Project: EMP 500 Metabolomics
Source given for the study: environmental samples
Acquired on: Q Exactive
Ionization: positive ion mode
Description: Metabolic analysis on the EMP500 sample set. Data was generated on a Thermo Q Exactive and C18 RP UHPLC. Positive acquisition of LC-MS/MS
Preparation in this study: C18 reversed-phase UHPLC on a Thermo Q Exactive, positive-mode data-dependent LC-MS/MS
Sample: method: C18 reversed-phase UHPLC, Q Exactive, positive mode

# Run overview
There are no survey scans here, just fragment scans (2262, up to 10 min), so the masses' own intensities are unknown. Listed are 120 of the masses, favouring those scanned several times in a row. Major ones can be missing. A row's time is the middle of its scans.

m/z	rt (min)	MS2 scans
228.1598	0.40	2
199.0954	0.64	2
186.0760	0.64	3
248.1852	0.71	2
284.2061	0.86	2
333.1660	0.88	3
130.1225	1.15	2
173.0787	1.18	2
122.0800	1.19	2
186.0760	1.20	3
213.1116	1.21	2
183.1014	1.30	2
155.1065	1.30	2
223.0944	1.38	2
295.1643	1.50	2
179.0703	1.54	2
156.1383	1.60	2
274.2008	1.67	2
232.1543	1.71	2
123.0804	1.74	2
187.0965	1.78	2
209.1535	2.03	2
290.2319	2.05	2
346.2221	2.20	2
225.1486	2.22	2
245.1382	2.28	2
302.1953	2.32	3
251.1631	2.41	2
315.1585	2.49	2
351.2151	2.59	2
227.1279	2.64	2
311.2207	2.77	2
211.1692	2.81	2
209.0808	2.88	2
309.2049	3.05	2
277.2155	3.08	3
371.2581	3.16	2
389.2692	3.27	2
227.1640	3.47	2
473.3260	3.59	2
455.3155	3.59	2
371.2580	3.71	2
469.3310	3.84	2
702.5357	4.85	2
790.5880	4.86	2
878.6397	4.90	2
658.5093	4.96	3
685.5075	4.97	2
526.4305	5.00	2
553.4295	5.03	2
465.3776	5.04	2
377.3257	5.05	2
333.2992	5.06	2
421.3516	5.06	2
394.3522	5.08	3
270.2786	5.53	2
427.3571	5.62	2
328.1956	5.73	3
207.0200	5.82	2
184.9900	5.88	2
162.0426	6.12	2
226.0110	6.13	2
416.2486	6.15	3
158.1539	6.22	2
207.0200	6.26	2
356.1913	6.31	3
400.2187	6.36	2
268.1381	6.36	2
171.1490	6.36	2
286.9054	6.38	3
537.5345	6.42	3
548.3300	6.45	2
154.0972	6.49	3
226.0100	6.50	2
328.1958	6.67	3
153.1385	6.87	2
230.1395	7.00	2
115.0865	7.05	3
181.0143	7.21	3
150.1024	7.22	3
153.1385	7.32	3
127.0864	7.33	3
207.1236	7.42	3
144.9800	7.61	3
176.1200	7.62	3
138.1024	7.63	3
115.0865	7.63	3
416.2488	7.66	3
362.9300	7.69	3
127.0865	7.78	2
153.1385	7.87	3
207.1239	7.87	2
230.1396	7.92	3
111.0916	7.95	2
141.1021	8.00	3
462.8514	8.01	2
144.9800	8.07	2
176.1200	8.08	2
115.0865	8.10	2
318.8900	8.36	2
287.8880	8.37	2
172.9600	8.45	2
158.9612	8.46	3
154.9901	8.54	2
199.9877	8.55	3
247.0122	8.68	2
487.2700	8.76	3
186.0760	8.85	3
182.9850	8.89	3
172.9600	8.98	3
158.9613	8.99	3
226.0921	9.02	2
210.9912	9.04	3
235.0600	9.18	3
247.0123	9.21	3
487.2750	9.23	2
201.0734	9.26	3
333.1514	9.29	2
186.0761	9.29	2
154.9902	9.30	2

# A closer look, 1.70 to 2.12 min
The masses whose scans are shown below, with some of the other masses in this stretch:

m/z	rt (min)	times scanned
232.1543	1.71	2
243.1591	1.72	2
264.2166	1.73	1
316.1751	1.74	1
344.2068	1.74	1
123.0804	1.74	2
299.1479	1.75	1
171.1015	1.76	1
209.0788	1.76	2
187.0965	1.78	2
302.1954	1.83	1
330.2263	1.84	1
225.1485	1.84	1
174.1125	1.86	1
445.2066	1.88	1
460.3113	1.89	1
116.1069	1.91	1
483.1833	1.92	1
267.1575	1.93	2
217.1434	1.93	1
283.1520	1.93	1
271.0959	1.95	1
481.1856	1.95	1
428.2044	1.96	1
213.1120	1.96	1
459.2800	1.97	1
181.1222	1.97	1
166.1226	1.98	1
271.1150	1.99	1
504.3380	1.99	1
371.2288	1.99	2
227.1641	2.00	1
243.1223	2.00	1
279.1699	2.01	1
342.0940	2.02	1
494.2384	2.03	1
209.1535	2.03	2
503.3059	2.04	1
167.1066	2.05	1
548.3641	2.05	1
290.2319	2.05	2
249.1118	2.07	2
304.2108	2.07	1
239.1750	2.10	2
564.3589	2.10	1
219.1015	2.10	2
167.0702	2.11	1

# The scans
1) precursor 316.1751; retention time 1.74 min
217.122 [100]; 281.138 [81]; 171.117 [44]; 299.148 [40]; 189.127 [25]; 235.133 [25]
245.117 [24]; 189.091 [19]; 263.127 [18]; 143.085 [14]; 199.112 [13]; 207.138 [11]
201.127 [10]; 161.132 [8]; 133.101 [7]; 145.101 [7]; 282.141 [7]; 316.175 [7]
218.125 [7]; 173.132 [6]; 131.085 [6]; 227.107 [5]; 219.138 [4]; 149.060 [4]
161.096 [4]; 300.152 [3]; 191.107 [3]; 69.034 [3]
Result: Ion C15H26NO6+, likely [M+NH4]+ of C15H22O6; structure open. Estimated probability 0.98.
Peak assignments: 131.085: C10H11+; 133.101: C10H13+; 143.085: C11H11+; 145.101: C11H13+; 161.132: C12H17+; 171.117: C13H15+; 173.132: C13H17+; 189.091: C12H13O2+; 189.127: C13H17O+; 199.112: C14H15O+; 201.127: C14H17O+; 207.138: C13H19O2+; 217.122: C14H17O2+; 219.138: C14H19O2+; 227.107: C15H15O2+; 235.133: C14H19O3+; 245.117: C15H17O3+; 263.127: C15H19O4+ (loss of 2 H2O + NH3); 281.138: C15H21O5+ (loss of H2O + NH3); 299.148: C15H23O6+ (loss of NH3); 316.175: C15H26NO6+ precursor

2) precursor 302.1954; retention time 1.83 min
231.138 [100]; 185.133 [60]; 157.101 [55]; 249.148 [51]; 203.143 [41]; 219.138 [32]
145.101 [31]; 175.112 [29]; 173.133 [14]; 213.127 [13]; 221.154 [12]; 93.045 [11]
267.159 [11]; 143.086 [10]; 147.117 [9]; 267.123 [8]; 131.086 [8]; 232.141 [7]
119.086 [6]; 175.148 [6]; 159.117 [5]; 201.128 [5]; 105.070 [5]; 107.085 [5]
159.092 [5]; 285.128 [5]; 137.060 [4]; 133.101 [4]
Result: Level 3: related to the [M+NH4]+ ion of 2-(6-hydroxyhexyl)-3-methylidenebutanedioic acid, C=C(C(=O)O)C(CCCCCCO)C(=O)O, with +C4H6 (+54.0470 Da). Formula C15H24O5, [M+NH4]+. The scaffold is a hypothesis.
Peak assignments: 105.070: C8H9+; 107.085: C8H11+; 131.086: C10H11+; 133.101: C10H13+; 137.060: C8H9O2+; 145.101: C11H13+; 147.117: C11H15+; 157.101: C12H13+; 159.117: C12H15+; 175.112: C12H15O+; 175.148: C13H19+; 185.133: C14H17+; 203.143: C14H19O+; 213.127: C15H17O+; 221.154: C14H21O2+; 231.138: C15H19O2+; 249.148: C15H21O3+ (loss of 2 H2O + NH3); 267.159: C15H23O4+ (loss of H2O + NH3)

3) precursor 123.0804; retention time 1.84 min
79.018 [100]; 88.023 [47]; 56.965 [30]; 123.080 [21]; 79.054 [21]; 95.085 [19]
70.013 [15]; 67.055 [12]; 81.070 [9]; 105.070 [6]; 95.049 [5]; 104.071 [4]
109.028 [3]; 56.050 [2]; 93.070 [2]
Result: Ion C8H11O+, likely [M+H]+ of C8H10O; structure open. Estimated probability 0.97.
Peak assignments: 67.055: C5H7+ (loss of C3H4O); 79.018: C5H3O+ (loss of C3H8); 79.054: C6H7+ (loss of C2H4O); 81.070: C6H9+ (loss of C2H2O); 95.049: C6H7O+ (loss of C2H4); 95.085: C7H11+ (loss of CO); 105.070: C8H9+ (loss of H2O); 123.080: C8H11O+ precursor

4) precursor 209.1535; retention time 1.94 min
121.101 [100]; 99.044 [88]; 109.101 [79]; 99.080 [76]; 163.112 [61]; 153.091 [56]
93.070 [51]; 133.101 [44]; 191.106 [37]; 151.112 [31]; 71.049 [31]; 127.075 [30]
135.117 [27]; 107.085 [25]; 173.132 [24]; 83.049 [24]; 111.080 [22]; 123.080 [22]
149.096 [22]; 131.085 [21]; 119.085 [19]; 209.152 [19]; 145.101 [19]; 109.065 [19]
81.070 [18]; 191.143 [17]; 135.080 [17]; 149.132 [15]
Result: Composition C13H21O2+; not identified further. Estimated probability 1.00.
Peak assignments: 71.049: C4H7O+; 81.070: C6H9+; 83.049: C5H7O+; 93.070: C7H9+; 99.044: C5H7O2+; 99.080: C6H11O+; 107.085: C8H11+; 109.065: C7H9O+; 109.101: C8H13+; 111.080: C7H11O+ (loss of C6H10O); 119.085: C9H11+ (loss of C4H10O2); 121.101: C9H13+ (loss of C4H8O2); 123.080: C8H11O+ (loss of C5H10O); 127.075: C7H11O2+ (loss of C6H10); 131.085: C10H11+; 133.101: C10H13+ (loss of C3H8O2); 135.080: C9H11O+ (loss of C4H10O); 135.117: C10H15+ (loss of C3H6O2); 145.101: C11H13+; 149.096: C10H13O+ (loss of C3H8O); 149.132: C11H17+ (loss of C2H4O2); 151.112: C10H15O+ (loss of C3H6O); 153.091: C9H13O2+ (loss of C4H8); 163.112: C11H15O+ (loss of C2H6O); 173.132: C13H17+ (loss of 2 H2O); 191.143: C13H19O+ (loss of H2O); 209.152: C13H21O2+ precursor

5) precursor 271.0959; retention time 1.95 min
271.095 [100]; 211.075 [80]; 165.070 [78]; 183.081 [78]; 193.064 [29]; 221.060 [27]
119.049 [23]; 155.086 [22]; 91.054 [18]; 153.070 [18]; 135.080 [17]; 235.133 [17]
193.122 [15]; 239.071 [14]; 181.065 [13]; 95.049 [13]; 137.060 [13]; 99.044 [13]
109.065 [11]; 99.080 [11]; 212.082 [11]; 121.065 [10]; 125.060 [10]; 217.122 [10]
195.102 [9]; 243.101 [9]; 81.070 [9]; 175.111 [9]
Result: Tentatively COc1cc(C=Cc2ccc(O)c(C=O)c2)ccc1O or a related isomer (C16H14O4, [M+H]+). Estimated probability 0.50.
Chance of each structure for C16H14O4 [M+H]+: COc1cc(C=Cc2ccc(O)c(C=O)c2)ccc1O 12%; COc1cc(C=Cc2ccc(O)cc2)cc(C=O)c1O (in silico) 5%; other 83%
Peak assignments: 81.070: C6H9+; 91.054: C7H7+; 95.049: C6H7O+; 99.044: C5H7O2+; 109.065: C7H9O+; 119.049: C8H7O+; 121.065: C8H9O+; 125.060: C7H9O2+; 135.080: C9H11O+; 137.060: C8H9O2+; 153.070: C12H9+; 155.086: C12H11+; 165.070: C13H9+; 181.065: C13H9O+ (loss of C3H6O3); 183.081: C13H11O+ (loss of C3H4O3); 193.064: C14H9O+ (loss of C2H6O3); 211.075: C14H11O2+ (loss of C2H4O2); 221.060: C15H9O2+; 239.071: C15H11O3+ (loss of CH4O); 243.101: C15H15O3+ (loss of CO); 271.095: C16H15O4+ precursor

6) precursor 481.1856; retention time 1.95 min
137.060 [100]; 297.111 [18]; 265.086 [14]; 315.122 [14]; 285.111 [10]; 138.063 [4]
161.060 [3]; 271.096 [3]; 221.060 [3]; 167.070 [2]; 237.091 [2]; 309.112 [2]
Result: Tentative composition C27H29O8+. Estimated probability 0.86.
Peak assignments: 137.060: C8H9O2+; 265.086: C17H13O3+; 285.111: C17H17O4+; 297.111: C18H17O4+; 315.122: C18H19O5+

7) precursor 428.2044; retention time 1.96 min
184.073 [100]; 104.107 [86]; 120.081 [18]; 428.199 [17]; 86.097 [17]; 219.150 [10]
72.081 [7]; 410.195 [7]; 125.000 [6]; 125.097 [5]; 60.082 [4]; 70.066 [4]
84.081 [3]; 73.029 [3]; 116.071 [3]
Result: Likely the lipid LPC 9:1;O2 (C17H34NO9P, [M+H]+). Estimated probability 0.76.
Peak assignments: 60.082: C3H10N+; 72.081: C4H10N+; 86.097: C5H12N+; 104.107: C5H14NO+; 120.081: C8H10N+; 125.000: C2H6O4P+; 125.097: C8H13O+; 184.073: C5H15NO4P+; 410.195: C17H33NO8P+ (loss of H2O)

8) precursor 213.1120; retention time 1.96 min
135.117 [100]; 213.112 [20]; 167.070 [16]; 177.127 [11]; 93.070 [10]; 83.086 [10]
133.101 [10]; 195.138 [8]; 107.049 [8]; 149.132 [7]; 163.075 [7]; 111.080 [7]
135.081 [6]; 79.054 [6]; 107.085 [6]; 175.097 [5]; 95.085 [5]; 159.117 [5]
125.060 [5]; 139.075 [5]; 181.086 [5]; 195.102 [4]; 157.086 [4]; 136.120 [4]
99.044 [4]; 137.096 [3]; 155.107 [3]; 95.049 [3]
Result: Ion C11H17O4+, likely [M+H]+ of C11H16O4; structure open. Estimated probability 0.88.
Chance of each structure for C11H16O4 [M+H]+: 4-(3-hydroxypropyl)-2,6-dimethoxyphenol, COc1cc(CCCO)cc(OC)c1O 15%; other 85%
Peak assignments: 79.054: C6H7+; 83.086: C6H11+; 93.070: C7H9+; 95.085: C7H11+; 107.049: C7H7O+; 107.085: C8H11+; 111.080: C7H11O+; 125.060: C7H9O2+ (loss of C4H8O2); 133.101: C10H13+ (loss of CH4O4); 135.081: C9H11O+ (loss of C2H6O3); 135.117: C10H15+ (loss of CH2O4); 139.075: C8H11O2+ (loss of C3H6O2); 163.075: C10H11O2+; 167.070: C9H11O3+ (loss of C2H6O); 175.097: C8H15O4+ (loss of C3H2); 181.086: C10H13O3+ (loss of CH4O); 195.102: C11H15O3+ (loss of H2O); 213.112: C11H17O4+ precursor

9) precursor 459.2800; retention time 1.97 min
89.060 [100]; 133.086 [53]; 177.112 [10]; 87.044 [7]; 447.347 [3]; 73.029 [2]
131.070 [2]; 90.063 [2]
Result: Tentatively decaethylene glycol, OCCOCCOCCOCCOCCOCCOCCOCCOCCOCCO (C20H42O11, [M+H]+). Estimated probability 0.67. Class: Organooxygen compounds.
Chance of each structure for C20H42O11 [M+H]+: decaethylene glycol, OCCOCCOCCOCCOCCOCCOCCOCCOCCOCCO 67%; other 33%
Peak assignments: 87.044: C4H7O2+; 89.060: C4H9O2+; 133.086: C6H13O3+; 177.112: C8H17O4+

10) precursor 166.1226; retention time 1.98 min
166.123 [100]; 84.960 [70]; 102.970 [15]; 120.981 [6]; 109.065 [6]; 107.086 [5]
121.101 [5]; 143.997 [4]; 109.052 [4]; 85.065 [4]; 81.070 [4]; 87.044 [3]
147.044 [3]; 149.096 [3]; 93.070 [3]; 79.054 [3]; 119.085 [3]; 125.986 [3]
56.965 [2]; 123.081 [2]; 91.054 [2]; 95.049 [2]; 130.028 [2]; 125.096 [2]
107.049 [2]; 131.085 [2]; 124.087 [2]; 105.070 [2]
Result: Composition C10H16NO+; not identified further.

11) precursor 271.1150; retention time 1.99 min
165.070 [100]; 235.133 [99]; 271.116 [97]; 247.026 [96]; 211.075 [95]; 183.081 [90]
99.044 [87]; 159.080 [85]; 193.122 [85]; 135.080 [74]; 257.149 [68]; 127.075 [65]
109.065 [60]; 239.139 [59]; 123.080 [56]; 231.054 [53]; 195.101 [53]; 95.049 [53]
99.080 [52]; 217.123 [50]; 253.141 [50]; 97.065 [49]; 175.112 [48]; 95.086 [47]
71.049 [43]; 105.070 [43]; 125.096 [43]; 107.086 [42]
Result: Composition C11H20NaO6+; not identified further. This ion alone may not settle the call.

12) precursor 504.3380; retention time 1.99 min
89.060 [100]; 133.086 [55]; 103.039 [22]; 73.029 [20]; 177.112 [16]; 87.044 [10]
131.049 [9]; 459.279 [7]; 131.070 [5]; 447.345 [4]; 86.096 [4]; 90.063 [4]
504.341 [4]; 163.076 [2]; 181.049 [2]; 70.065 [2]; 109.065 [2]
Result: Tentatively CCOCCOCCOCCOCCOCCOCCOCCOCCOCCOCCO (C22H46O11, [M+NH4]+). Estimated probability 0.60. Class: Organooxygen compounds.
Chance of each structure for C22H46O11 [M+NH4]+: CCOCCOCCOCCOCCOCCOCCOCCOCCOCCOCCO 60%; OCCOCCOCCOCCOCCCCOCCOCCOCCOCCOCCO 3%; other 37%
Peak assignments: 73.029: C3H5O2+; 87.044: C4H7O2+; 89.060: C4H9O2+; 103.039: C4H7O3+; 131.049: C9H7O+; 131.070: C6H11O3+; 133.086: C6H13O3+; 177.112: C8H17O4+; 459.279: C20H43O11+ (loss of C2H7N); 504.341: C22H50NO11+ precursor

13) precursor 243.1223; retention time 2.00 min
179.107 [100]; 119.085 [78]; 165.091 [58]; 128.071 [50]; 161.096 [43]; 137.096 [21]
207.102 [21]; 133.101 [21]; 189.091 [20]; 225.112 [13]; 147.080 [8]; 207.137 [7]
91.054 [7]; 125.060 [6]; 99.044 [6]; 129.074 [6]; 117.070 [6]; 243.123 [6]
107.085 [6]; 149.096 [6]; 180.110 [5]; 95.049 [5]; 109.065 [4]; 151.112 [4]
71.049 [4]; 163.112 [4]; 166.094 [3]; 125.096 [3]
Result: Ion C12H19O5+, likely [M+H]+ of C12H18O5; structure open. Estimated probability 0.87.
Peak assignments: 91.054: C7H7+; 95.049: C6H7O+; 99.044: C5H7O2+; 107.085: C8H11+; 117.070: C9H9+; 119.085: C9H11+; 125.060: C7H9O2+; 133.101: C10H13+; 137.096: C9H13O+; 147.080: C10H11O+; 149.096: C10H13O+ (loss of C2H6O4); 161.096: C11H13O+; 165.091: C10H13O2+ (loss of C2H6O3); 179.107: C11H15O2+ (loss of CH2O2 + H2O); 189.091: C12H13O2+ (loss of 3 H2O); 207.102: C12H15O3+ (loss of 2 H2O); 225.112: C12H17O4+ (loss of H2O); 243.123: C12H19O5+ precursor

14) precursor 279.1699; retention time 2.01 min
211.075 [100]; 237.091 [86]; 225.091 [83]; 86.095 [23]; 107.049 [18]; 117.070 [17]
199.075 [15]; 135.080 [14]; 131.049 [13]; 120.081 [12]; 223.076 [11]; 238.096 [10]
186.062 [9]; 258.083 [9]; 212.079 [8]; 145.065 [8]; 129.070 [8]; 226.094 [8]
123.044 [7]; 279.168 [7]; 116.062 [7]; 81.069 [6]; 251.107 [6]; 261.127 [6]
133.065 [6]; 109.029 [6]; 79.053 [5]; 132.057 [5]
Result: Composition C15H23N2O3+; not identified further. This scan alone may not settle the call. Some main peaks are unassigned, so the spectrum may be mixed.

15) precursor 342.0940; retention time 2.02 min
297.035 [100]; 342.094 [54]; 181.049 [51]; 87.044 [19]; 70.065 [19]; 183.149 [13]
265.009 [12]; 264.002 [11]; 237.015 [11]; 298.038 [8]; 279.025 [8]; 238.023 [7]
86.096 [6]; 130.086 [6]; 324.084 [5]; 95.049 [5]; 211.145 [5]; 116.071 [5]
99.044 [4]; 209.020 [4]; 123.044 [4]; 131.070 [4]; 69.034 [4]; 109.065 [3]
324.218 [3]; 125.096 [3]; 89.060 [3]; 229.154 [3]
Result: Tentative composition C16H17NNaO6+. This ion alone may not settle the call.

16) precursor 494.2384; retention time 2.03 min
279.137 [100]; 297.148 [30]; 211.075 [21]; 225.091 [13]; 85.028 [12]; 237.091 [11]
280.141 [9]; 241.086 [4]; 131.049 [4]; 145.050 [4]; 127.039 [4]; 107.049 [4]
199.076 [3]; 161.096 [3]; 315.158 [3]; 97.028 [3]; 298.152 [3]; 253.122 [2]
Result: Ion C25H36NO9+, likely [M+NH4]+ of C25H32O9; structure open. Some main peaks are unassigned, so the spectrum may be mixed.

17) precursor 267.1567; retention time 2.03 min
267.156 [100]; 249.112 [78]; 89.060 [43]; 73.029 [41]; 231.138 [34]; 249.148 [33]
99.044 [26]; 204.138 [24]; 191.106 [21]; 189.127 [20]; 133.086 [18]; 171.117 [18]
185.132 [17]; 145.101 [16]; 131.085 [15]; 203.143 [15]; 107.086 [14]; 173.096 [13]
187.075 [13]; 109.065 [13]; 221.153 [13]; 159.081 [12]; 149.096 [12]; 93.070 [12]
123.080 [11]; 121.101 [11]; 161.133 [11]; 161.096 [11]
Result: Ion C13H24NaO4+, likely [M+Na]+ of C13H24O4; structure open. This scan alone may not settle the call. Estimated probability 0.75.
Peak assignments: 73.029: C3H5O2+; 89.060: C4H9O2+; 93.070: C7H9+; 99.044: C5H7O2+; 107.086: C8H11+; 109.065: C7H9O+; 121.101: C9H13+; 123.080: C8H11O+; 131.085: C10H11+; 133.086: C6H13O3+; 145.101: C11H13+; 149.096: C10H13O+; 161.096: C11H13O+; 161.133: C12H17+; 171.117: C13H15+; 189.127: C13H17O+; 267.156: C13H24NaO4+ precursor

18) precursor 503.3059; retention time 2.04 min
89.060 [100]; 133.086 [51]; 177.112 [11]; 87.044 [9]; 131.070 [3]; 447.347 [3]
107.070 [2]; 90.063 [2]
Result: [M+H]+ of undecaethylene glycol (C22H46O12); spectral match. OCCOCCOCCOCCOCCOCCOCCOCCOCCOCCOCCO.
Peak assignments: 87.044: C4H7O2+; 89.060: C4H9O2+; 107.070: C4H11O3+; 131.070: C6H11O3+; 133.086: C6H13O3+; 177.112: C8H17O4+

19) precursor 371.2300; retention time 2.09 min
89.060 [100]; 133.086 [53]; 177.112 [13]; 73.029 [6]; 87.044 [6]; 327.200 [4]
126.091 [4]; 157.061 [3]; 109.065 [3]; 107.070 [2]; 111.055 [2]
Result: Low-mass fragments fit 133.086 C6H13O3+, 89.060 C4H9O2+, 87.044 C4H7O2+, 73.029 C3H5O2+. Possible markers: 133.086 (polyethylene glycol unit), 89.060 (polyethylene glycol unit). Formula: undetermined. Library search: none.

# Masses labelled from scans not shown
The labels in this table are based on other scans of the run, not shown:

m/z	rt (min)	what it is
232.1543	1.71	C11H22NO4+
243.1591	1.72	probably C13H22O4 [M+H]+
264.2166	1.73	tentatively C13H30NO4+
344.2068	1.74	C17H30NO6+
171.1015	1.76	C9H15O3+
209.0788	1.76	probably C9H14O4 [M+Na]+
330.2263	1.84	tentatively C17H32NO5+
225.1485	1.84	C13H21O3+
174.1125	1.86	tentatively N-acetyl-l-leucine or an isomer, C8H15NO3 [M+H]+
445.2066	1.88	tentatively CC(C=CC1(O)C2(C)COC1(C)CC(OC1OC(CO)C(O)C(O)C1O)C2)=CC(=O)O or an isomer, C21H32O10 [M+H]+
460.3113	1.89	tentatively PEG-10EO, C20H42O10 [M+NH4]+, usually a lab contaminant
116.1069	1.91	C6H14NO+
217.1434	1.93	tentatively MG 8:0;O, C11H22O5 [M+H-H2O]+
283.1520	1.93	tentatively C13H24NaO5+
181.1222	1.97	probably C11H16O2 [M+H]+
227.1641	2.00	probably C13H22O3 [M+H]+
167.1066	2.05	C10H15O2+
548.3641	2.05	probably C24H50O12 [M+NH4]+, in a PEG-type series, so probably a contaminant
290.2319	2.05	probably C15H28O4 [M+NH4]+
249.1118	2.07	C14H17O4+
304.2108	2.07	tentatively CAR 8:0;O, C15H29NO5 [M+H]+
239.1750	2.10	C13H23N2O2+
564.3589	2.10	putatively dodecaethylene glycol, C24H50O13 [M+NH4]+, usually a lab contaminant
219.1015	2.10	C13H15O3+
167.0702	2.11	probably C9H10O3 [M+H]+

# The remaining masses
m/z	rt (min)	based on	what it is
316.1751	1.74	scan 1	probably C15H22O6 [M+NH4]+
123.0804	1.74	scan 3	probably C8H10O [M+H]+
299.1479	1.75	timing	probably [M+H]+ of the molecule that gives 316.1751 (C15H22O6)
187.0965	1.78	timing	probably [M+H]+ of the molecule that gives 209.0788 (C9H14O4)
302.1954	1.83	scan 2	probably C15H24O5 [M+NH4]+
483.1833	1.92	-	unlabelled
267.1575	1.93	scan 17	probably C13H24O4 [M+Na]+
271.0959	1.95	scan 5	tentatively COc1cc(C=Cc2ccc(O)c(C=O)c2)ccc1O or an isomer, C16H14O4 [M+H]+
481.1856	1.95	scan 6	tentatively C27H29O8+
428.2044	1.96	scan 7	likely LPC 9:1;O2, C17H34NO9P [M+H]+
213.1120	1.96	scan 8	probably C11H16O4 [M+H]+
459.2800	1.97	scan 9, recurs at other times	tentatively decaethylene glycol, C20H42O11 [M+H]+, usually a lab contaminant (perhaps background, or a peak's tail)
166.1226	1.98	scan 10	probably C10H16NO+
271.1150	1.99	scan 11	probably C11H20NaO6+
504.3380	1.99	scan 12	tentatively CCOCCOCCOCCOCCOCCOCCOCCOCCOCCOCCO, C22H46O11 [M+NH4]+, usually a lab contaminant
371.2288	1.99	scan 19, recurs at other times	unlabelled (perhaps background, or a peak's tail)
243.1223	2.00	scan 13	probably C12H18O5 [M+H]+
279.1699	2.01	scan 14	probably C15H23N2O3+ (the spectrum may be mixed)
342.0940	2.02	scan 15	tentatively C16H17NNaO6+
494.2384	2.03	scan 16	probably C25H32O9 [M+NH4]+ (the spectrum may be mixed)
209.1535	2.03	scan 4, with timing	probably [M+H-H2O]+ of the molecule that gives 227.1641 (C13H22O3)
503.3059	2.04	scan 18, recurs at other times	putatively undecaethylene glycol, C22H46O12 [M+H]+, usually a lab contaminant (perhaps background, or a peak's tail)

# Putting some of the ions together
- At 1.74 min, 2 masses probably come from one molecule, C15H22O6: 316.1751 [M+NH4]+ and 299.1479 [M+H]+.
- At 1.76 min, 2 masses probably come from one molecule, C9H14O4: 209.0788 [M+Na]+ and 187.0965 [M+H]+.
- At 2.00 min, 2 masses probably come from one molecule, C13H22O3: 227.1641 [M+H]+ and 209.1535 [M+H-H2O]+.